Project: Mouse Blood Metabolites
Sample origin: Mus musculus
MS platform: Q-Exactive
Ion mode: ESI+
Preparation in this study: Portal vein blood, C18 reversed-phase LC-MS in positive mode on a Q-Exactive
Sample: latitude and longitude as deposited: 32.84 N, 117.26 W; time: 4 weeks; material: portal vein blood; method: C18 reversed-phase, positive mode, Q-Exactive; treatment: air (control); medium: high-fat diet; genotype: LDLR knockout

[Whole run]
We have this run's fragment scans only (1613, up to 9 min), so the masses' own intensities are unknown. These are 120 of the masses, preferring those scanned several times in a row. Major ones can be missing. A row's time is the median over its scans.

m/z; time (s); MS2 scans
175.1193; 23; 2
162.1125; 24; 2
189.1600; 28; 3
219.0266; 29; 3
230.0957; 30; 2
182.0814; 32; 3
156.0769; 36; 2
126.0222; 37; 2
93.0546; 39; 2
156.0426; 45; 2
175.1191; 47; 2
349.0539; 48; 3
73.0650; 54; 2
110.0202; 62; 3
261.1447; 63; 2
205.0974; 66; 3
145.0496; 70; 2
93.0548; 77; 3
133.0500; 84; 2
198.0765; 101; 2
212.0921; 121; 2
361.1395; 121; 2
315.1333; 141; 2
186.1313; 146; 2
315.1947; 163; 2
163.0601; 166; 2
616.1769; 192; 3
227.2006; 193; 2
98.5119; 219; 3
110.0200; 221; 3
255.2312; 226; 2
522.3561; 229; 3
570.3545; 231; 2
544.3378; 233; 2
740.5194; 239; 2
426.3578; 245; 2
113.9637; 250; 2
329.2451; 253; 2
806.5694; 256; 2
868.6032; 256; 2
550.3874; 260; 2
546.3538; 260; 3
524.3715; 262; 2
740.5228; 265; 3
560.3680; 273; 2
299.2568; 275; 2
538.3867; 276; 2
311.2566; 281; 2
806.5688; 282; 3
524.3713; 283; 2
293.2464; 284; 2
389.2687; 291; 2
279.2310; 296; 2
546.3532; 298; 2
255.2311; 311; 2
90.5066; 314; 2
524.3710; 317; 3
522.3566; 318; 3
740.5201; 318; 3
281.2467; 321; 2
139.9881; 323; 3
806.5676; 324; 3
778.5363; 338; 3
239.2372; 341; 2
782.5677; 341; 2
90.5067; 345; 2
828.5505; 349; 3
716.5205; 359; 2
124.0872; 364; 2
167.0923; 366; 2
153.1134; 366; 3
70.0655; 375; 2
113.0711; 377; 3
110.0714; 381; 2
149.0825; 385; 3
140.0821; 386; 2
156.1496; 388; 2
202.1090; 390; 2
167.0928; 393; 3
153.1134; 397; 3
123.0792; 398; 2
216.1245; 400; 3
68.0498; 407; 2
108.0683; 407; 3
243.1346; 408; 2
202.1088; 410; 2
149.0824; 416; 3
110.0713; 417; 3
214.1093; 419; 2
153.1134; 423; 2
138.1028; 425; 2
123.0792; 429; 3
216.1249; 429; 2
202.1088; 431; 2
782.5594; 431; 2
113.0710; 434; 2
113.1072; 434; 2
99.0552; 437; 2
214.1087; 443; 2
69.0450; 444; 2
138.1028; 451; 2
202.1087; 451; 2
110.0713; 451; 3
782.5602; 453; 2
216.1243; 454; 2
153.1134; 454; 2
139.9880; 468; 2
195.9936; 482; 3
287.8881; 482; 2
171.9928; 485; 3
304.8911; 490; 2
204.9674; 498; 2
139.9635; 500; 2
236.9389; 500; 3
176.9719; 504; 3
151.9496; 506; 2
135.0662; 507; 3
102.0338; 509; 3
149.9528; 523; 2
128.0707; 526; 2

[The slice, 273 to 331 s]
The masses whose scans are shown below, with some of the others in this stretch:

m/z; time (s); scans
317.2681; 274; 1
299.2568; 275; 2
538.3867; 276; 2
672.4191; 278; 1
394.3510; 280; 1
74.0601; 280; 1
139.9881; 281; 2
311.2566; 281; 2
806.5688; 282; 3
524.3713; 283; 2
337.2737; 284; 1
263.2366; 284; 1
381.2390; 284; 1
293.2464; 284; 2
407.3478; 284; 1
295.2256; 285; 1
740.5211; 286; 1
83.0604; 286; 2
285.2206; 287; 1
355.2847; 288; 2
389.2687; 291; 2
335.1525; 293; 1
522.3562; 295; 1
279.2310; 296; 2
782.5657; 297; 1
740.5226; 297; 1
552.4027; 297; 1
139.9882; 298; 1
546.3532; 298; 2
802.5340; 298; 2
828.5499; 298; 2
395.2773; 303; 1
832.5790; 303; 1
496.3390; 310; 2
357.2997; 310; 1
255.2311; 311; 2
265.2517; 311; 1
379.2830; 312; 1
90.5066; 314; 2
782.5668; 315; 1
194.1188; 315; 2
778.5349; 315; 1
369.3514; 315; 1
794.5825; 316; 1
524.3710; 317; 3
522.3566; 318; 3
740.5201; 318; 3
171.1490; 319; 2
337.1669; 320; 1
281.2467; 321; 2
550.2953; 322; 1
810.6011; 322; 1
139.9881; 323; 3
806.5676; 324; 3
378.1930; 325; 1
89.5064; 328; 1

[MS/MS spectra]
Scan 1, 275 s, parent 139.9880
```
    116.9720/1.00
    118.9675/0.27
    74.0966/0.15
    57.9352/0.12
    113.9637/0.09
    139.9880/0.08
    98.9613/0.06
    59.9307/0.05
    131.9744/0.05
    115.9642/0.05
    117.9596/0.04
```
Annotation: Likely inorganic or metal-containing ion.

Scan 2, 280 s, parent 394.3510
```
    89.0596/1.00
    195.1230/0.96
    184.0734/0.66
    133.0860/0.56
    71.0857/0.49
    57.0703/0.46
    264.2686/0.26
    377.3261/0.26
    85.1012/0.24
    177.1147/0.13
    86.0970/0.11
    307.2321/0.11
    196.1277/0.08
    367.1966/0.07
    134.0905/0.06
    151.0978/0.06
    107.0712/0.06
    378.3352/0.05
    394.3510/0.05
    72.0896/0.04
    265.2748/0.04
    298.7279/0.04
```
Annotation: Mass differences fit NH3 to 377.3261. Low-mass fragments fit 107.0712 C4H11O3+, 89.0596 C4H9O2+, 86.0970 C5H12N+, 85.1012 C6H13+, 71.0857 C5H11+, 57.0703 C4H9+. Often a marker: 89.0596 (polyethylene glycol unit); isomers are possible.

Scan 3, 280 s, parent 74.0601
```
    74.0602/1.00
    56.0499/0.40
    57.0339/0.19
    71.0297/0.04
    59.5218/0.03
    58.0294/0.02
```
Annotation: C3H8NO+; most likely C3H7NO as [M+H]+. No structure assigned.
Chance of each structure for C3H7NO [M+H]+: Aminoacetone, CC(=O)CN: 0.33; 2-aminoprop-2-en-1-ol, C=C(N)CO: 0.08; Propanamide, CCC(N)=O: 0.07; 3-Aminopropanal, NCCC=O: 0.03; not listed: 0.49
Assigned peaks: 74.0602 = C3H8NO+ (precursor); 58.0294 = C2H4NO+ loss of CH4; 57.0339 = C3H5O+ loss of NH3; 56.0499 = C3H6N+ loss of H2O

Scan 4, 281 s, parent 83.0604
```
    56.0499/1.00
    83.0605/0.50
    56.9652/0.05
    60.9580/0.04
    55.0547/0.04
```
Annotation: Tentatively Fomepizole, Cc1cn[nH]c1 (C4H6N2, [M+H]+).
Chance of each structure for C4H6N2 [M+H]+: Fomepizole, Cc1cn[nH]c1: 0.60; 4-methylimidazole, Cc1cnc[nH]1: 0.05; not listed: 0.35
Assigned peaks: 83.0605 = C4H7N2+ (precursor); 56.0499 = C3H6N+ loss of HCN

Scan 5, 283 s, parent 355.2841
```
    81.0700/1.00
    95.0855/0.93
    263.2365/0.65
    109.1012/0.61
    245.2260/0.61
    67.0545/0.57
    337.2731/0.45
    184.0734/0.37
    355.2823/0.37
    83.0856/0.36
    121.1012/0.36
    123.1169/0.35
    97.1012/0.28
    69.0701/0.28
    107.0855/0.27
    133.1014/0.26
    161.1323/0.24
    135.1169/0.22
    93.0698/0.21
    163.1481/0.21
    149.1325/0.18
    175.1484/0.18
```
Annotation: Tentative: MG 18:2 (C21H38O4, [M+H]+). Double-bond position and branching are not determined.
Assigned peaks: 355.2823 = C21H39O4+ (precursor); 337.2731 = C21H37O3+ loss of H2O; 263.2365 = C18H31O+ loss of C3H8O3; 245.2260 = C18H29+; 175.1484 = C13H19+; 163.1481 = C12H19+; 161.1323 = C12H17+; 149.1325 = C11H17+; 135.1169 = C10H15+; 133.1014 = C10H13+; 123.1169 = C9H15+; 121.1012 = C9H13+; 109.1012 = C8H13+; 107.0855 = C8H11+; 97.1012 = C7H13+; 95.0855 = C7H11+; 93.0698 = C7H9+; 83.0856 = C6H11+; 81.0700 = C6H9+

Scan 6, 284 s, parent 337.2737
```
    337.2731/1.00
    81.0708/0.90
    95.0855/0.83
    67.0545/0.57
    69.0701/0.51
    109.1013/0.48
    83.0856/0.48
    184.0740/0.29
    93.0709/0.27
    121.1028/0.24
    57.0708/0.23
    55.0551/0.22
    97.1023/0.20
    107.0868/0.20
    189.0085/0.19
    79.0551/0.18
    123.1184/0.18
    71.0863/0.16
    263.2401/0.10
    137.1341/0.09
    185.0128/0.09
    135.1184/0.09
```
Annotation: Comes out with scan 5, and together they fit one molecule, C21H38O4, as [M+H]+ there and [M+H-H2O]+ here. Without that clue: Ranked ion formulas (unconfirmed): C21H37O3+ 0.83. Assuming C21H37O3+: fragment formulas: 109.1013 C8H13+, 97.1023 C7H13+, 95.0855 C7H11+, 93.0709 C7H9+, 83.0856 C6H11+, 81.0708 C6H9+, 79.0551 C6H7+, 71.0863 C5H11+, 69.0701 C5H9+, 67.0545 C5H7+, 57.0708 C4H9+, 55.0551 C4H7+.

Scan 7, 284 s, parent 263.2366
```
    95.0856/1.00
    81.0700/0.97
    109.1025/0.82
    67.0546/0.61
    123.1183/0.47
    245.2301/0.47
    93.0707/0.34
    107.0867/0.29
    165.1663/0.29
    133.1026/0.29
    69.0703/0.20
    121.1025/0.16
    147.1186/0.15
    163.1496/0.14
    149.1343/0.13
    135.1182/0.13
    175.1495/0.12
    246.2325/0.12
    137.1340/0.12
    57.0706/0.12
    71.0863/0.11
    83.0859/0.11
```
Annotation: Low-mass fragments fit 107.0867 C8H11+, 95.0856 C7H11+, 93.0707 C7H9+, 83.0859 C6H11+, 81.0700 C6H9+, 71.0863 C5H11+, 69.0703 C5H9+, 67.0546 C5H7+, 57.0706 C4H9+.

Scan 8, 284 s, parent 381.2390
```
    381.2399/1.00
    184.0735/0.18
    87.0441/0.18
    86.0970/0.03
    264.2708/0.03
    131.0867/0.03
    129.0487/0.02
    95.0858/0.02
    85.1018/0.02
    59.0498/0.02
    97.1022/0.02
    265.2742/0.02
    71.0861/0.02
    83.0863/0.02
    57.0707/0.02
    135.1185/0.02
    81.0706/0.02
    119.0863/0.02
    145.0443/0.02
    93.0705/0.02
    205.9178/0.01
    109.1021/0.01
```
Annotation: Low-mass fragments fit 131.0867 C10H11+, 119.0863 C9H11+, 109.1021 C8H13+, 97.1022 C7H13+, 95.0858 C7H11+, 93.0705 C7H9+, 87.0441 C4H7O2+, 86.0970 C5H12N+, 85.1018 C6H13+, 83.0863 C6H11+, 81.0706 C6H9+, 71.0861 C5H11+, 59.0498 C3H7O+, 57.0707 C4H9+. Ranked ion formulas (unconfirmed): C20H33N2O5+ 0.27.

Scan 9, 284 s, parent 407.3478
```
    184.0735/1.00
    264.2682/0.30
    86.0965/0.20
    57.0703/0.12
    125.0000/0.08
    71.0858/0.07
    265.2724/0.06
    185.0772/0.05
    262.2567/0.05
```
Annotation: Low-mass fragments fit 86.0965 C5H12N+, 71.0858 C5H11+, 57.0703 C4H9+.

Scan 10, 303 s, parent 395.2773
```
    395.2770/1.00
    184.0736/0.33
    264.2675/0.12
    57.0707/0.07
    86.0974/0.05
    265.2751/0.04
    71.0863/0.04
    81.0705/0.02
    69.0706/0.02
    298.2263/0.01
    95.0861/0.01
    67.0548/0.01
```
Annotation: Low-mass fragments fit 86.0974 C5H12N+, 81.0705 C6H9+, 71.0863 C5H11+, 69.0706 C5H9+, 57.0707 C4H9+.

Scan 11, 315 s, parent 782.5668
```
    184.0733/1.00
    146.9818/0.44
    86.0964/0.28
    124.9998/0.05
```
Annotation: Composition C42H82NNaO8P+; not identified further.
Assigned peaks: 146.9818 = C2H5NaO4P+; 86.0964 = C5H12N+

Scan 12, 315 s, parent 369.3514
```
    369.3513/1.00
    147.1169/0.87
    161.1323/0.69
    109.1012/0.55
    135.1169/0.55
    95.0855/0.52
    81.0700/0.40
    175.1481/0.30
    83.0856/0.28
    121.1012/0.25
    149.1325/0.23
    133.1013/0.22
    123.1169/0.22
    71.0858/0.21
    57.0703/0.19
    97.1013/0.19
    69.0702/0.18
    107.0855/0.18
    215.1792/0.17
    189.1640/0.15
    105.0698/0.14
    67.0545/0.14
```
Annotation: Composition C27H45+; not identified further. Likely class: Steroids and steroid derivatives.
Assigned peaks: 369.3513 = C27H45+ (precursor); 215.1792 = C16H23+; 189.1640 = C14H21+; 175.1481 = C13H19+; 161.1323 = C12H17+; 149.1325 = C11H17+; 147.1169 = C11H15+; 135.1169 = C10H15+; 133.1013 = C10H13+; 123.1169 = C9H15+; 121.1012 = C9H13+; 109.1012 = C8H13+; 107.0855 = C8H11+; 105.0698 = C8H9+; 97.1013 = C7H13+; 95.0855 = C7H11+; 83.0856 = C6H11+; 81.0700 = C6H9+; 71.0858 = C5H11+; 69.0702 = C5H9+; 67.0545 = C5H7+; 57.0703 = C4H9+

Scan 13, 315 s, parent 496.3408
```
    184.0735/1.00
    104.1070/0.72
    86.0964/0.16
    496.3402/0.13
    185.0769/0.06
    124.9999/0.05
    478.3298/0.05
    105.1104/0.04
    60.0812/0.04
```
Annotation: Fragments are those of a lysophosphatidylcholine. Mass fits LPC 16:0, C24H50NO7P, as [M+H]+. The spectrum gives chain length, not branching or attachment site.
Assigned peaks: 496.3402 = C24H51NO7P+ (precursor); 478.3298 = C24H49NO6P+ loss of H2O; 184.0735 = C5H15NO4P+; 124.9999 = C2H6O4P+; 104.1070 = C5H14NO+; 86.0964 = C5H12N+; 60.0812 = C3H10N+

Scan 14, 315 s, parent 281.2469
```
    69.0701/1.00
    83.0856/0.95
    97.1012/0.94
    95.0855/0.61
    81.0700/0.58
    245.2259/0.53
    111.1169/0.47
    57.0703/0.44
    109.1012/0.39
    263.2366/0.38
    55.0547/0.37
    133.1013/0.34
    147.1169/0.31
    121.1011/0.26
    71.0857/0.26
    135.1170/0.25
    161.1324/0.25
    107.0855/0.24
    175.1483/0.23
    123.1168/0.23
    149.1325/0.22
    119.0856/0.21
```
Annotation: Composition C18H33O2+; not identified further.
Assigned peaks: 263.2366 = C18H31O+ loss of H2O; 245.2259 = C18H29+ loss of 2 H2O; 149.1325 = C11H17+; 147.1169 = C11H15+; 135.1170 = C10H15+; 133.1013 = C10H13+; 123.1168 = C9H15+; 121.1011 = C9H13+; 119.0856 = C9H11+; 111.1169 = C8H15+; 109.1012 = C8H13+; 107.0855 = C8H11+; 97.1012 = C7H13+; 95.0855 = C7H11+; 83.0856 = C6H11+; 81.0700 = C6H9+; 71.0857 = C5H11+; 69.0701 = C5H9+; 57.0703 = C4H9+; 55.0547 = C4H7+

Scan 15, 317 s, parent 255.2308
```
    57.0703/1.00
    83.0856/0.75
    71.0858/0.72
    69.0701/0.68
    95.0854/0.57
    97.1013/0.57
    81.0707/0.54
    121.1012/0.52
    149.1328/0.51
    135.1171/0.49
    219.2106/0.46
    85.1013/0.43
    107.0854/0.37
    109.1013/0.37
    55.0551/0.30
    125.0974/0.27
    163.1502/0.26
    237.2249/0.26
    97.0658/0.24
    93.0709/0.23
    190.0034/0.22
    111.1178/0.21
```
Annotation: Composition C16H31O2+; not identified further.
Assigned peaks: 219.2106 = C16H27+ loss of 2 H2O; 135.1171 = C10H15+; 121.1012 = C9H13+; 111.1178 = C8H15+; 109.1013 = C8H13+; 107.0854 = C8H11+; 97.1013 = C7H13+; 97.0658 = C6H9O+; 95.0854 = C7H11+; 93.0709 = C7H9+; 85.1013 = C6H13+; 83.0856 = C6H11+; 81.0707 = C6H9+; 71.0858 = C5H11+; 69.0701 = C5H9+; 57.0703 = C4H9+; 55.0551 = C4H7+

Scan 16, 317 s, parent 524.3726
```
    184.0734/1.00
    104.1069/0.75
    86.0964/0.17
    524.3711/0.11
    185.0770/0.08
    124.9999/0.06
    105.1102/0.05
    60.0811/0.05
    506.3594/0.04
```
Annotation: Level 3: LPC 18:0 | C26H54NO7P | [M+H]+.
Assigned peaks: 524.3711 = C26H55NO7P+ (precursor); 506.3594 = C26H53NO6P+ loss of H2O; 184.0734 = C5H15NO4P+; 124.9999 = C2H6O4P+; 104.1069 = C5H14NO+; 86.0964 = C5H12N+; 60.0811 = C3H10N+

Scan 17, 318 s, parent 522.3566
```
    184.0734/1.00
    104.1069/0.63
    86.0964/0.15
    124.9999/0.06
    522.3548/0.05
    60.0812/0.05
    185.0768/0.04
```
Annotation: Lipid: LPC 18:1 (C26H52NO7P, [M+H]+). Double-bond position and branching are not determined.
Assigned peaks: 522.3548 = C26H53NO7P+ (precursor); 184.0734 = C5H15NO4P+; 124.9999 = C2H6O4P+; 104.1069 = C5H14NO+; 86.0964 = C5H12N+; 60.0812 = C3H10N+

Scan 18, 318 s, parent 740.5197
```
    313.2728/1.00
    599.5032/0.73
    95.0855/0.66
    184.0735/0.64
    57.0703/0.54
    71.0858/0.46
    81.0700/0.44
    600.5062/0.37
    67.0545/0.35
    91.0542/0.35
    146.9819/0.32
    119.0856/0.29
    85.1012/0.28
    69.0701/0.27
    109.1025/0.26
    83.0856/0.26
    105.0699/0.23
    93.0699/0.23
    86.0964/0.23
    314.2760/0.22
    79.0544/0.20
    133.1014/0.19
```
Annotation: Composition C41H75NO8P+; not identified further. Likely class: Glycerophospholipids.
Assigned peaks: 599.5032 = C39H67O4+; 313.2728 = C19H37O3+; 184.0735 = C5H15NO4P+; 133.1014 = C10H13+; 119.0856 = C9H11+; 105.0699 = C8H9+; 95.0855 = C7H11+; 93.0699 = C7H9+; 91.0542 = C7H7+; 86.0964 = C5H12N+; 85.1012 = C6H13+; 83.0856 = C6H11+; 81.0700 = C6H9+; 79.0544 = C6H7+; 71.0858 = C5H11+; 69.0701 = C5H9+; 67.0545 = C5H7+; 57.0703 = C4H9+

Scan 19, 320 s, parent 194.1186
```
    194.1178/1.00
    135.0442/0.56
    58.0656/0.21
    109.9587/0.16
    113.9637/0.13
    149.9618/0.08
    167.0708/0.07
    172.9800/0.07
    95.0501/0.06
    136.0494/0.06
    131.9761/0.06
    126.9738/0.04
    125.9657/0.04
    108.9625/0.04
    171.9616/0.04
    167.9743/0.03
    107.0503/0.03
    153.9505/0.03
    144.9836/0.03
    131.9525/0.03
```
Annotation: Composition C11H16NO2+; not identified further.
Chance of each structure for C11H16NO2 [M]+: (4-carboxyphenyl)methyl-trimethylazanium, C[N+](C)(C)Cc1ccc(C(=O)O)cc1: 0.22; (3-carboxyphenyl)methyl-trimethylazanium, C[N+](C)(C)Cc1cccc(C(=O)O)c1: 0.06; not listed: 0.72
Assigned peaks: 194.1178 = C11H16NO2+ (precursor); 135.0442 = C8H7O2+ loss of C3H9N; 107.0503 = C7H7O+ loss of C4H9NO; 95.0501 = C6H7O+ loss of C5H9NO; 58.0656 = C3H8N+

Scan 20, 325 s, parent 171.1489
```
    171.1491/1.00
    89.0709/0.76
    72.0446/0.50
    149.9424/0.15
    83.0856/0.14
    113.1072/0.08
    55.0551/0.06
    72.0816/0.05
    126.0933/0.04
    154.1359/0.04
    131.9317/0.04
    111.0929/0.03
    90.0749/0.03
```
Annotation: Tentatively 3-Cyclohexyl-1,1-dimethylurea, CN(C)C(=O)NC1CCCCC1 (C9H18N2O, [M+H]+).
Chance of each structure for C9H18N2O [M+H]+: 3-Cyclohexyl-1,1-dimethylurea, CN(C)C(=O)NC1CCCCC1: 0.63; not listed: 0.37
Assigned peaks: 171.1491 = C9H19N2O+ (precursor); 113.1072 = C6H13N2+ loss of C3H6O; 89.0709 = C3H9N2O+ loss of C6H10; 83.0856 = C6H11+ loss of C3H8N2O; 72.0816 = C4H10N+ loss of C5H9NO; 72.0446 = C3H6NO+ loss of C6H13N; 55.0551 = C4H7+

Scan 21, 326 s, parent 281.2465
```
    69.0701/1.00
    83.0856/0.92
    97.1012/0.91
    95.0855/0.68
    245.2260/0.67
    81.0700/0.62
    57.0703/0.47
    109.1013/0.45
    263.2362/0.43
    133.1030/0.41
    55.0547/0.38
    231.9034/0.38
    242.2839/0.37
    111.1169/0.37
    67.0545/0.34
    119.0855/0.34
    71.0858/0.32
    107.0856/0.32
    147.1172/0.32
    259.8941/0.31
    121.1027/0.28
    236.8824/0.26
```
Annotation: Composition C18H33O2+; not identified further.
Assigned peaks: 263.2362 = C18H31O+ loss of H2O; 245.2260 = C18H29+ loss of 2 H2O; 147.1172 = C11H15+; 119.0855 = C9H11+; 111.1169 = C8H15+; 109.1013 = C8H13+; 107.0856 = C8H11+; 97.1012 = C7H13+; 95.0855 = C7H11+; 83.0856 = C6H11+; 81.0700 = C6H9+; 71.0858 = C5H11+; 69.0701 = C5H9+; 67.0545 = C5H7+; 57.0703 = C4H9+; 55.0547 = C4H7+

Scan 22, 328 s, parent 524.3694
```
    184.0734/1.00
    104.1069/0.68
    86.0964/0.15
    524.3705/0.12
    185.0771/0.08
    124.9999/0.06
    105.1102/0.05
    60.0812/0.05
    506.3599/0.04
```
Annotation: Lipid: LPC 18:0 (C26H54NO7P, [M+H]+). Branching and the place of the chain on the backbone are not determined.
Assigned peaks: 524.3705 = C26H55NO7P+ (precursor); 506.3599 = C26H53NO6P+ loss of H2O; 184.0734 = C5H15NO4P+; 124.9999 = C2H6O4P+; 104.1069 = C5H14NO+; 86.0964 = C5H12N+; 60.0812 = C3H10N+

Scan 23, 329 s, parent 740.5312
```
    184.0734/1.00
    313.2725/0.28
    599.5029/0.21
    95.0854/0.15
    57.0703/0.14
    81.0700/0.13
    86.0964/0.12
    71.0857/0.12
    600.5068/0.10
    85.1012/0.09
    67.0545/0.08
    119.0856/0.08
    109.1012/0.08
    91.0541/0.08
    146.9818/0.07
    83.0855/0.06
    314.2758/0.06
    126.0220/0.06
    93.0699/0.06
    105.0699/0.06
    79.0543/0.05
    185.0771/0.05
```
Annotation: Low-mass fragments fit 119.0856 C9H11+, 109.1012 C8H13+, 105.0699 C8H9+, 95.0854 C7H11+, 93.0699 C7H9+, 91.0541 C7H7+, 86.0964 C5H12N+, 85.1012 C6H13+, 83.0855 C6H11+, 81.0700 C6H9+, 79.0543 C6H7+, 71.0857 C5H11+, 67.0545 C5H7+, 57.0703 C4H9+.

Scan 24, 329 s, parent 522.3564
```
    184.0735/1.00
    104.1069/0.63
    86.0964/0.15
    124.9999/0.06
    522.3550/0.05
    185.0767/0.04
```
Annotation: Level 3: LPC 18:1 | C26H52NO7P | [M+H]+. The chain is known only by its carbons and double bonds.
Assigned peaks: 522.3550 = C26H53NO7P+ (precursor); 184.0735 = C5H15NO4P+; 124.9999 = C2H6O4P+; 104.1069 = C5H14NO+; 86.0964 = C5H12N+

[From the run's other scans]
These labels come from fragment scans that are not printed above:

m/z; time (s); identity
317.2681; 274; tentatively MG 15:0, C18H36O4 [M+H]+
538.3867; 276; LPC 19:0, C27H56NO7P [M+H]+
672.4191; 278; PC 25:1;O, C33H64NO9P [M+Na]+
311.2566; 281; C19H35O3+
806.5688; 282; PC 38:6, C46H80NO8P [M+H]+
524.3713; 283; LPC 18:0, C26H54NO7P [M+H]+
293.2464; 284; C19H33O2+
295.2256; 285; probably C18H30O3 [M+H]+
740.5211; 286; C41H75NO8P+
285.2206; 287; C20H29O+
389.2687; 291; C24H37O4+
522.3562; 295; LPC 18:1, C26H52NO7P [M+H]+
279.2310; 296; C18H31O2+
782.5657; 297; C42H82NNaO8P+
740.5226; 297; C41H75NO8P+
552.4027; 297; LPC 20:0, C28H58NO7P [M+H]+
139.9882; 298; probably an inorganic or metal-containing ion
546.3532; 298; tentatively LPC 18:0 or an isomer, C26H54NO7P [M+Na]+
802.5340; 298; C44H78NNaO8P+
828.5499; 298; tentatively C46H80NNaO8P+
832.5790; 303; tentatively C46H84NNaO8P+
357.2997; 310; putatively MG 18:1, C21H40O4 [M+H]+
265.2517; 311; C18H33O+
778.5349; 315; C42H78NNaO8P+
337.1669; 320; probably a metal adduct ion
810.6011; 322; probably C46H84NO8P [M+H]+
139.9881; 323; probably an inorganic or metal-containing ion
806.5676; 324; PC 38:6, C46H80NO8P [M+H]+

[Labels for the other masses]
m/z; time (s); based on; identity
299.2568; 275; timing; probably [M+H-H2O]+ of the molecule that gives 317.2681 (tentatively MG 15:0)
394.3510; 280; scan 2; unknown
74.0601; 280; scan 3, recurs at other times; probably C3H7NO [M+H]+ (perhaps background, or a peak's tail)
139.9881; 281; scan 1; probably an inorganic or metal-containing ion
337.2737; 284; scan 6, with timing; probably [M+H-H2O]+ of the molecule that gives 355.2847 (tentatively MG 18:2 or an isomer)
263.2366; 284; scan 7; unknown
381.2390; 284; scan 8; unknown
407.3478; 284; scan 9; unknown
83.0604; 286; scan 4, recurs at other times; tentatively Fomepizole, C4H6N2 [M+H]+ (perhaps background, or a peak's tail)
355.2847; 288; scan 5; tentatively MG 18:2 or an isomer, C21H38O4 [M+H]+
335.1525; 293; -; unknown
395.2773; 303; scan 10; unknown
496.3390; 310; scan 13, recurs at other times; LPC 16:0, C24H50NO7P [M+H]+ (perhaps background, or a peak's tail)
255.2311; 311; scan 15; C16H31O2+
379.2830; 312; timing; probably [M+Na]+ of the molecule that gives 357.2997 (putatively MG 18:1)
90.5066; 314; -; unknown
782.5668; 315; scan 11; C42H82NNaO8P+
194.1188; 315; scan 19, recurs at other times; C11H16NO2+ (perhaps background, or a peak's tail)
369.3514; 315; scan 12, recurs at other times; C27H45+ (perhaps background, or a peak's tail)
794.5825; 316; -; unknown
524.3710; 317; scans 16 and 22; LPC 18:0, C26H54NO7P [M+H]+
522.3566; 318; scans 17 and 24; LPC 18:1, C26H52NO7P [M+H]+
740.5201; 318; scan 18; C41H75NO8P+
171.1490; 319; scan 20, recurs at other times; tentatively 3-Cyclohexyl-1,1-dimethylurea, C9H18N2O [M+H]+ (perhaps background, or a peak's tail)
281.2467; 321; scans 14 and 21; C18H33O2+
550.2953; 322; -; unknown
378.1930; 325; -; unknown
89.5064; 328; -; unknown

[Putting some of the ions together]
- At 274 s, 2 masses probably come from one molecule, tentatively MG 15:0 (C18H36O4): 317.2681 [M+H]+ and 299.2568 [M+H-H2O]+.
- At 288 s, 2 masses probably come from one molecule, tentatively MG 18:2 or an isomer (C21H38O4): 355.2847 [M+H]+ and 337.2737 [M+H-H2O]+.
- At 310 s, 2 masses probably come from one molecule, putatively MG 18:1 (C21H40O4): 357.2997 [M+H]+ and 379.2830 [M+Na]+.